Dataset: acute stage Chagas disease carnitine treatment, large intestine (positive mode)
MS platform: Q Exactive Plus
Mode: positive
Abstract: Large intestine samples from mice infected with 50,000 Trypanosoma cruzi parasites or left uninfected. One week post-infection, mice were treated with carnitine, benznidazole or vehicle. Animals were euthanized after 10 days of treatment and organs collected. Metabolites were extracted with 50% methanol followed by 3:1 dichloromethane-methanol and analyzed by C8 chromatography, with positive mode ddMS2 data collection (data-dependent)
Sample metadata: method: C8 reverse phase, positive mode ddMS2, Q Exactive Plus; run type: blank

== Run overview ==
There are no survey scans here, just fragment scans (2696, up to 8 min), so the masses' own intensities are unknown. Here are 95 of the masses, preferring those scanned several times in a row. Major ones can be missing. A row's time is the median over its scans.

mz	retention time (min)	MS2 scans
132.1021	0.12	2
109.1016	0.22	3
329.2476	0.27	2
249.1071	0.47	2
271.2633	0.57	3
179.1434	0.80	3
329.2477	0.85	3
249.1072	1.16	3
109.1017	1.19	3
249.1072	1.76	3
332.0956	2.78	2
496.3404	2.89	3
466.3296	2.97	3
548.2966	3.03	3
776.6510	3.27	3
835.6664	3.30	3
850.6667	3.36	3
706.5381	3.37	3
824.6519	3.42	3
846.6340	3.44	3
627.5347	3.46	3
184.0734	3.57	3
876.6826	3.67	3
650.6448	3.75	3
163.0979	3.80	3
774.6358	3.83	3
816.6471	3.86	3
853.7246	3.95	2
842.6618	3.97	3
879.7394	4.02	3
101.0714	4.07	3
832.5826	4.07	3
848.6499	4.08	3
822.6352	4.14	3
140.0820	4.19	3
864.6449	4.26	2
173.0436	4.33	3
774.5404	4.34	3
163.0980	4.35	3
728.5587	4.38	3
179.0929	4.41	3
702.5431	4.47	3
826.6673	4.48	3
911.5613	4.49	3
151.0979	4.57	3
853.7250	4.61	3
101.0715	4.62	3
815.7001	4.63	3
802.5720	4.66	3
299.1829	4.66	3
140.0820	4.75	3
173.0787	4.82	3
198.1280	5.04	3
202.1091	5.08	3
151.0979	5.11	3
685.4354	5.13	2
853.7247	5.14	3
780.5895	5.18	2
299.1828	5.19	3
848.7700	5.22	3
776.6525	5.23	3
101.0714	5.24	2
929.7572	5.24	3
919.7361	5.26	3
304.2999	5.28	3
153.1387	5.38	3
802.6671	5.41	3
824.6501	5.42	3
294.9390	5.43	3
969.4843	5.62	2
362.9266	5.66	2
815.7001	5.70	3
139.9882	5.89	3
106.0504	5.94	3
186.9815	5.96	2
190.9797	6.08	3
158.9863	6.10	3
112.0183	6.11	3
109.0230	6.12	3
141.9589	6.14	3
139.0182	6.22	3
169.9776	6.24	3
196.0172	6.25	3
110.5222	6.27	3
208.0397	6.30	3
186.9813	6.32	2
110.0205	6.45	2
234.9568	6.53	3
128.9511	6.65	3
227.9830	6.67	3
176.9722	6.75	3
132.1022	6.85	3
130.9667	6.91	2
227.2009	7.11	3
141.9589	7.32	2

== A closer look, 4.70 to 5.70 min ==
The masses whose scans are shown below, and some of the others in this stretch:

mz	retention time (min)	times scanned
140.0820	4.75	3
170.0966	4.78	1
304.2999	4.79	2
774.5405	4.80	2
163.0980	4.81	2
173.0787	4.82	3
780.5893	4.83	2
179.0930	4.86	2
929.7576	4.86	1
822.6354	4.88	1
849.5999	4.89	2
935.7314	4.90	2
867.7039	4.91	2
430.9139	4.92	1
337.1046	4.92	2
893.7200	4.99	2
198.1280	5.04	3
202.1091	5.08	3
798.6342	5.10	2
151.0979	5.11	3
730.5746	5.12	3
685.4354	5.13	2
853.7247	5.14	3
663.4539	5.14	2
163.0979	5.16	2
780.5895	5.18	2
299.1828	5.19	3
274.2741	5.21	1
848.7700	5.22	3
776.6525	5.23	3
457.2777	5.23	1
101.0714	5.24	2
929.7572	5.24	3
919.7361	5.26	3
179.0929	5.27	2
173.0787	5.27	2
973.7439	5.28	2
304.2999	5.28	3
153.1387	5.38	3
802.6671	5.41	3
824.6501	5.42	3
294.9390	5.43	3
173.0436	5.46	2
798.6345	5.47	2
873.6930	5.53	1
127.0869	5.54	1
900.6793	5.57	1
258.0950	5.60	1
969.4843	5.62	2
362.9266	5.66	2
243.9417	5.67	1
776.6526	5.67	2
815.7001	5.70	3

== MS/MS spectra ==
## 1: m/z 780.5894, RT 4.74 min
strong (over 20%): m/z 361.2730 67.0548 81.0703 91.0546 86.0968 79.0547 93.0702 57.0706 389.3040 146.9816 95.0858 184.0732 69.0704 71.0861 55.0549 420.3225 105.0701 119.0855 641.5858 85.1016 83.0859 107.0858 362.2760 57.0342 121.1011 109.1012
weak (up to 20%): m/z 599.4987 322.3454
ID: Tentative composition C45H83NO7P+. This scan alone may not settle the call. Confidence 0.75.
Assigned peaks:
  641.5858 C43H77O3+
  184.0732 C5H15NO4P+
  119.0855 C9H11+
  109.1012 C8H13+
  107.0858 C8H11+
  105.0701 C8H9+
  95.0858 C7H11+
  93.0702 C7H9+
  91.0546 C7H7+
  86.0968 C5H12N+
  85.1016 C6H13+
  83.0859 C6H11+
  81.0703 C6H9+
  79.0547 C6H7+
  71.0861 C5H11+
  69.0704 C5H9+
  67.0548 C5H7+
  57.0706 C4H9+
  57.0342 C3H5O+
  55.0549 C4H7+

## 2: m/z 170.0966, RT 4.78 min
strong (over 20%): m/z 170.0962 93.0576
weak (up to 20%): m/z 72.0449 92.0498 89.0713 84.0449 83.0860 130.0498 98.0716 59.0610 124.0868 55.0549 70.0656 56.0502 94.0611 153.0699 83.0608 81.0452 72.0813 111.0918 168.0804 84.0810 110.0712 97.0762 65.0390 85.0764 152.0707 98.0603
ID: Ion formula C12H12N+; adduct and structure open.

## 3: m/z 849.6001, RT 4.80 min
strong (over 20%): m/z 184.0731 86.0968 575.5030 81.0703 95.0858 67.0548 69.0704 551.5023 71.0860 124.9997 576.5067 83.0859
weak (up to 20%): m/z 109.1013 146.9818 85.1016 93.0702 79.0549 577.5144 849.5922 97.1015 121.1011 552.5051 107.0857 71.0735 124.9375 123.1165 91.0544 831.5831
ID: By mass alone: 123.1165 C9H15+, 109.1013 C8H13+, 107.0857 C8H11+, 97.1015 C7H13+, 95.0858 C7H11+, 93.0702 C7H9+, 91.0544 C7H7+, 86.0968 C5H12N+, 85.1016 C6H13+, 83.0859 C6H11+, 81.0703 C6H9+, 79.0549 C6H7+, 71.0860 C5H11+, 69.0704 C5H9+, 67.0548 C5H7+.

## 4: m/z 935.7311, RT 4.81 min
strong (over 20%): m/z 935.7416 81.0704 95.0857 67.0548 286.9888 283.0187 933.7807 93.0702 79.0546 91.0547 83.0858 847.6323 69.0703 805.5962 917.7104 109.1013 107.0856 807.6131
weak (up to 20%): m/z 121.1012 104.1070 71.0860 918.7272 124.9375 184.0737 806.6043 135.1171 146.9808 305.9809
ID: Tentative composition C57H100NaO8+.
Assigned peaks:
  935.7416 C57H100NaO8+ (precursor)
  918.7272 C57H99NaO7+•
  807.6131 C49H84NaO7+
  806.6043 C49H83NaO7+•
  805.5962 C49H82NaO7+
  135.1171 C10H15+
  109.1013 C8H13+
  107.0856 C8H11+
  95.0857 C7H11+
  93.0702 C7H9+
  91.0547 C7H7+
  83.0858 C6H11+
  81.0704 C6H9+
  79.0546 C6H7+
  71.0860 C5H11+
  69.0703 C5H9+
  67.0548 C5H7+

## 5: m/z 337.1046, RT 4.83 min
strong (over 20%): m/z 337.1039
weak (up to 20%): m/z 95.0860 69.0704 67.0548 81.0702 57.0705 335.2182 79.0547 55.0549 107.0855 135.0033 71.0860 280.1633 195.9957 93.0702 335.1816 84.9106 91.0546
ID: Tentative composition C18H18NaO5+. This scan alone may not settle the call. Confidence 0.73.
Assigned peaks:
  337.1039 C18H18NaO5+ (precursor)
  107.0855 C8H11+
  95.0860 C7H11+
  93.0702 C7H9+
  91.0546 C7H7+
  81.0702 C6H9+
  79.0547 C6H7+
  71.0860 C5H11+
  69.0704 C5H9+
  67.0548 C5H7+
  57.0705 C4H9+
  55.0549 C4H7+

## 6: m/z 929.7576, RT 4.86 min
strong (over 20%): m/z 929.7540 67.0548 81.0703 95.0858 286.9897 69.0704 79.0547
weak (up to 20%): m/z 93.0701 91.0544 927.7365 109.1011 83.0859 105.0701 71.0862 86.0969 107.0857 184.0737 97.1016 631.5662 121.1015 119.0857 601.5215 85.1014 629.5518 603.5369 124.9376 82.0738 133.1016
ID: By mass alone: 133.1016 C10H13+, 119.0857 C9H11+, 109.1011 C8H13+, 107.0857 C8H11+, 105.0701 C8H9+, 97.1016 C7H13+, 95.0858 C7H11+, 93.0701 C7H9+, 91.0544 C7H7+, 86.0969 C5H12N+, 85.1014 C6H13+, 83.0859 C6H11+, 81.0703 C6H9+, 79.0547 C6H7+, 71.0862 C5H11+, 69.0704 C5H9+, 67.0548 C5H7+. Possible markers: 91.0544 (benzyl or tropylium).

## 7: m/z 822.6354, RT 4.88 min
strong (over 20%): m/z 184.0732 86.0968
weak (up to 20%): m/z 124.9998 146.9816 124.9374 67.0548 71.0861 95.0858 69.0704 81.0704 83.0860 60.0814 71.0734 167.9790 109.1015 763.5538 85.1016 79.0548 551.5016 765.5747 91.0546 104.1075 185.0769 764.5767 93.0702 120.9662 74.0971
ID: Likely the lipid PC O-40:5 (C48H88NO7P, [M+H]+). Confidence 0.85.
Assigned peaks:
  184.0732 C5H15NO4P+
  124.9998 C2H6O4P+
  109.1015 C8H13+
  95.0858 C7H11+
  86.0968 C5H12N+
  85.1016 C6H13+
  83.0860 C6H11+
  81.0704 C6H9+
  79.0548 C6H7+
  71.0861 C5H11+
  69.0704 C5H9+
  67.0548 C5H7+
  60.0814 C3H10N+

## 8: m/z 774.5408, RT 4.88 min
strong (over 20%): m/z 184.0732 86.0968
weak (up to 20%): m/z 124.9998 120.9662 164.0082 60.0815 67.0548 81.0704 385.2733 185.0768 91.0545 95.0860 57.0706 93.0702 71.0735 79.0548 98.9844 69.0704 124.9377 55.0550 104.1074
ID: Tentative composition C45H77NO7P+. This scan alone may not settle the call. Confidence 0.78.
Assigned peaks:
  184.0732 C5H15NO4P+
  124.9998 C2H6O4P+
  86.0968 C5H12N+
  81.0704 C6H9+
  67.0548 C5H7+
  60.0815 C3H10N+

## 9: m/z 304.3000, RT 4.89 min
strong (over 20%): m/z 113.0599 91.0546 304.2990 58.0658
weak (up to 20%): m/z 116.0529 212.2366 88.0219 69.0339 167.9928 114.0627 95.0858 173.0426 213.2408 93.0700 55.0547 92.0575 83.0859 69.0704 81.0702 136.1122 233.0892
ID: Ion formula C21H38N+; adduct and structure open.

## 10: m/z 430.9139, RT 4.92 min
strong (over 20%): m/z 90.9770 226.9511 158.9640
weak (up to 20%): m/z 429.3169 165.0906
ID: Reads as salt cluster ion. Confidence 0.84.

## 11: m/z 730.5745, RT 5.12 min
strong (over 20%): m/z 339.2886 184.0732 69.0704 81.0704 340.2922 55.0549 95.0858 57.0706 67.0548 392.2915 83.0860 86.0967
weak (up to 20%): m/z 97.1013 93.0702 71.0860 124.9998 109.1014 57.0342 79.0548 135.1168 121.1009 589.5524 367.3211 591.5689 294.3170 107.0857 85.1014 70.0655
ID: Ion formula C41H81NO7P+; adduct and structure open. Confidence 0.99. Likely class: Glycerophospholipids.
Assigned peaks:
  367.3211 C23H43O3+
  294.3170 C20H40N+
  184.0732 C5H15NO4P+
  135.1168 C10H15+
  124.9998 C2H6O4P+
  109.1014 C8H13+
  107.0857 C8H11+
  97.1013 C7H13+
  95.0858 C7H11+
  93.0702 C7H9+
  86.0967 C5H12N+
  85.1014 C6H13+
  83.0860 C6H11+
  81.0704 C6H9+
  79.0548 C6H7+
  71.0860 C5H11+
  70.0655 C4H8N+
  69.0704 C5H9+
  67.0548 C5H7+
  57.0706 C4H9+
  57.0342 C3H5O+
  55.0549 C4H7+

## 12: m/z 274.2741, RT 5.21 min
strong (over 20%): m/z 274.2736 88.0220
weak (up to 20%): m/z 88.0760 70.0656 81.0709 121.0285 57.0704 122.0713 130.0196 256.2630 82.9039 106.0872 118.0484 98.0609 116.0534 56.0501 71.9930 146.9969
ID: Ion formula C16H36NO2+; adduct and structure open.

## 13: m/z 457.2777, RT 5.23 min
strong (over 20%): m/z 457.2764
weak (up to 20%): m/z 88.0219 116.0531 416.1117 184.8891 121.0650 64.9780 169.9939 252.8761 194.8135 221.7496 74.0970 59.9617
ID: By mass alone: 121.0650 C8H9O+, 74.0970 C4H12N+.

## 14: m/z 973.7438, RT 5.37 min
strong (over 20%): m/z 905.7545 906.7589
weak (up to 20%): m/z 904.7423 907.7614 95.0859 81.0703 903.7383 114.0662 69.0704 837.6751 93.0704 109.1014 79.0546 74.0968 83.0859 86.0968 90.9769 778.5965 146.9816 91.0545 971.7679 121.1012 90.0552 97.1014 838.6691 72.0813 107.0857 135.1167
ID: By mass alone: 114.0662 C4H8N3O+, 109.1014 C8H13+, 95.0859 C7H11+, 93.0704 C7H9+, 83.0859 C6H11+, 81.0703 C6H9+, 79.0546 C6H7+, 74.0968 C4H12N+, 69.0704 C5H9+.

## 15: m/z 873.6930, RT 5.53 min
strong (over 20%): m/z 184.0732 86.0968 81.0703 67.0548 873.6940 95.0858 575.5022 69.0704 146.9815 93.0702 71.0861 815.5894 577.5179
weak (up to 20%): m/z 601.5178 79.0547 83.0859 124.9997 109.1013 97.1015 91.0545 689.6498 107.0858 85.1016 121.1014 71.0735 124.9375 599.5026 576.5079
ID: By mass alone: 109.1013 C8H13+, 107.0858 C8H11+, 97.1015 C7H13+, 95.0858 C7H11+, 93.0702 C7H9+, 91.0545 C7H7+, 86.0968 C5H12N+, 85.1016 C6H13+, 83.0859 C6H11+, 81.0703 C6H9+, 79.0547 C6H7+, 71.0861 C5H11+, 69.0704 C5H9+, 67.0548 C5H7+.

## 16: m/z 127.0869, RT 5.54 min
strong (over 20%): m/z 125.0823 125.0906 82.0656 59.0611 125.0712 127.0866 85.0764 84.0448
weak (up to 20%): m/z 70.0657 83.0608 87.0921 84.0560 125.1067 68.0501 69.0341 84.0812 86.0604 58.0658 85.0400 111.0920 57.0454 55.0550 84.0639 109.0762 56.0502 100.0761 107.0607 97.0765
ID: Ion formula C6H11N2O+; adduct and structure open. Confidence 0.96.
Assigned peaks:
  127.0866 C6H11N2O+ (precursor)
  109.0762 C6H9N2+ (loss of H2O)
  100.0761 C5H10NO+ (loss of HCN)
  97.0765 C5H9N2+ (loss of CH2O)
  86.0604 C4H8NO+ (loss of C2H3N)
  85.0764 C4H9N2+ (loss of C2H2O)
  85.0400 C3H5N2O+ (loss of C3H6)
  84.0812 C5H10N+ (loss of HNCO)
  84.0448 C4H6NO+ (loss of C2H5N)
  83.0608 C4H7N2+ (loss of C2H4O)
  82.0656 C5H8N+ (loss of CH3NO)
  70.0657 C4H8N+ (loss of C2H3NO)
  69.0341 C4H5O+ (loss of C2H6N2)
  68.0501 C4H6N+ (loss of C2H5NO)
  59.0611 C2H7N2+ (loss of C4H4O)
  58.0658 C3H8N+ (loss of C3H3NO)
  57.0454 C2H5N2+ (loss of C4H6O)
  56.0502 C3H6N+ (loss of C3H5NO)
  55.0550 C4H7+ (loss of C2H4N2O)

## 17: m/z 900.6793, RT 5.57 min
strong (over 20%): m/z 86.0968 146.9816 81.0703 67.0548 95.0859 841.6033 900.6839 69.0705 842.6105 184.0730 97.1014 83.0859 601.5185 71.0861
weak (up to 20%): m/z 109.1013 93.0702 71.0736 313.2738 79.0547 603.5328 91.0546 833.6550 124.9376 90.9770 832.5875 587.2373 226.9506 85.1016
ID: By mass alone: 109.1013 C8H13+, 97.1014 C7H13+, 95.0859 C7H11+, 93.0702 C7H9+, 91.0546 C7H7+, 86.0968 C5H12N+, 85.1016 C6H13+, 83.0859 C6H11+, 81.0703 C6H9+, 79.0547 C6H7+, 71.0861 C5H11+, 69.0705 C5H9+, 67.0548 C5H7+.

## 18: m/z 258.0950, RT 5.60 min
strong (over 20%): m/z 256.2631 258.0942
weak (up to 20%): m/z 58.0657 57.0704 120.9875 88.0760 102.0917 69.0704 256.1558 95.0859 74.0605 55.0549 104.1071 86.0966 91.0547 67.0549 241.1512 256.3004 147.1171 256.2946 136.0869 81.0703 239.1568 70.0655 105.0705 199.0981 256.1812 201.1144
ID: By mass alone: 102.0917 C5H12NO+, 88.0760 C4H10NO+, 74.0605 C3H8NO+, 69.0704 C5H9+, 58.0657 C3H8N+, 57.0704 C4H9+, 55.0549 C4H7+.

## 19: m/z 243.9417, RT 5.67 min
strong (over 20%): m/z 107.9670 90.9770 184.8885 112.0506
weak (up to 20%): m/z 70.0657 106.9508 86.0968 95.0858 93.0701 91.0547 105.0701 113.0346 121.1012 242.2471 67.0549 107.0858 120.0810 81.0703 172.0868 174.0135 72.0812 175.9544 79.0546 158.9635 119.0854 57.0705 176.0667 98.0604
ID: Not annotated.

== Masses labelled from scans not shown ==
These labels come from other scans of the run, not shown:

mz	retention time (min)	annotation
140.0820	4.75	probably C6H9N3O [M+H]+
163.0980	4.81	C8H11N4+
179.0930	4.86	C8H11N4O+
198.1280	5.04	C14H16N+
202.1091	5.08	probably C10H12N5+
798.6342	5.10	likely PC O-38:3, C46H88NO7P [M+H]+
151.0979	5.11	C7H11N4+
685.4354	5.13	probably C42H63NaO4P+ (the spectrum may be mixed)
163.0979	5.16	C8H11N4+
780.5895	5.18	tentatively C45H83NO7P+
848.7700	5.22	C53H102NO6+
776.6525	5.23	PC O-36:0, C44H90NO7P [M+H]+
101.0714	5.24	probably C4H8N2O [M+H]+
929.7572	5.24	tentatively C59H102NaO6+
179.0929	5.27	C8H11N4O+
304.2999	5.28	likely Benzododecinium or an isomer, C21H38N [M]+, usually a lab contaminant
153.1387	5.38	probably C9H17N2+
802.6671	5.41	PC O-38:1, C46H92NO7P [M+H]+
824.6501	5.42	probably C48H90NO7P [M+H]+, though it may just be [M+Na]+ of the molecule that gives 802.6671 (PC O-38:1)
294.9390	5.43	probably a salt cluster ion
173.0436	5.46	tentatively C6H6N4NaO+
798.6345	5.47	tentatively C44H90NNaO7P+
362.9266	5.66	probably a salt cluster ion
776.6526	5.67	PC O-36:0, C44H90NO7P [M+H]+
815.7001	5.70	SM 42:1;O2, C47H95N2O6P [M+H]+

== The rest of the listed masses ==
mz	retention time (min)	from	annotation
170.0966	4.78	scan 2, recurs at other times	probably C12H12N+ (perhaps background, or a peak's tail)
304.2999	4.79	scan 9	probably C21H38N+
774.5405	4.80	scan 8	tentatively C45H77NO7P+
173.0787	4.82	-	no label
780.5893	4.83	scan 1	tentatively C45H83NO7P+
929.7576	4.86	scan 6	no label
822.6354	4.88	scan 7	likely PC O-40:5, C48H88NO7P [M+H]+
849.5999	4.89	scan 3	no label
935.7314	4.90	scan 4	tentatively C57H100NaO8+
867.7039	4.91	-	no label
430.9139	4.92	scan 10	probably a salt cluster ion
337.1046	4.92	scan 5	tentatively C18H18NaO5+
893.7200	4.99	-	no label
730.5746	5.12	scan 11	C41H81NO7P+
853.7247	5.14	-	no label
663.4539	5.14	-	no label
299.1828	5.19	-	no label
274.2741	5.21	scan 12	probably C16H36NO2+
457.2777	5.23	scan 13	no label
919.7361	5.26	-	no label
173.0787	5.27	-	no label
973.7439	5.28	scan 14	no label
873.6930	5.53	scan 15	no label
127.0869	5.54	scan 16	C6H11N2O+
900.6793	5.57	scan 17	no label
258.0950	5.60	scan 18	no label
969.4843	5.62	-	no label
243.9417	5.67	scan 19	no label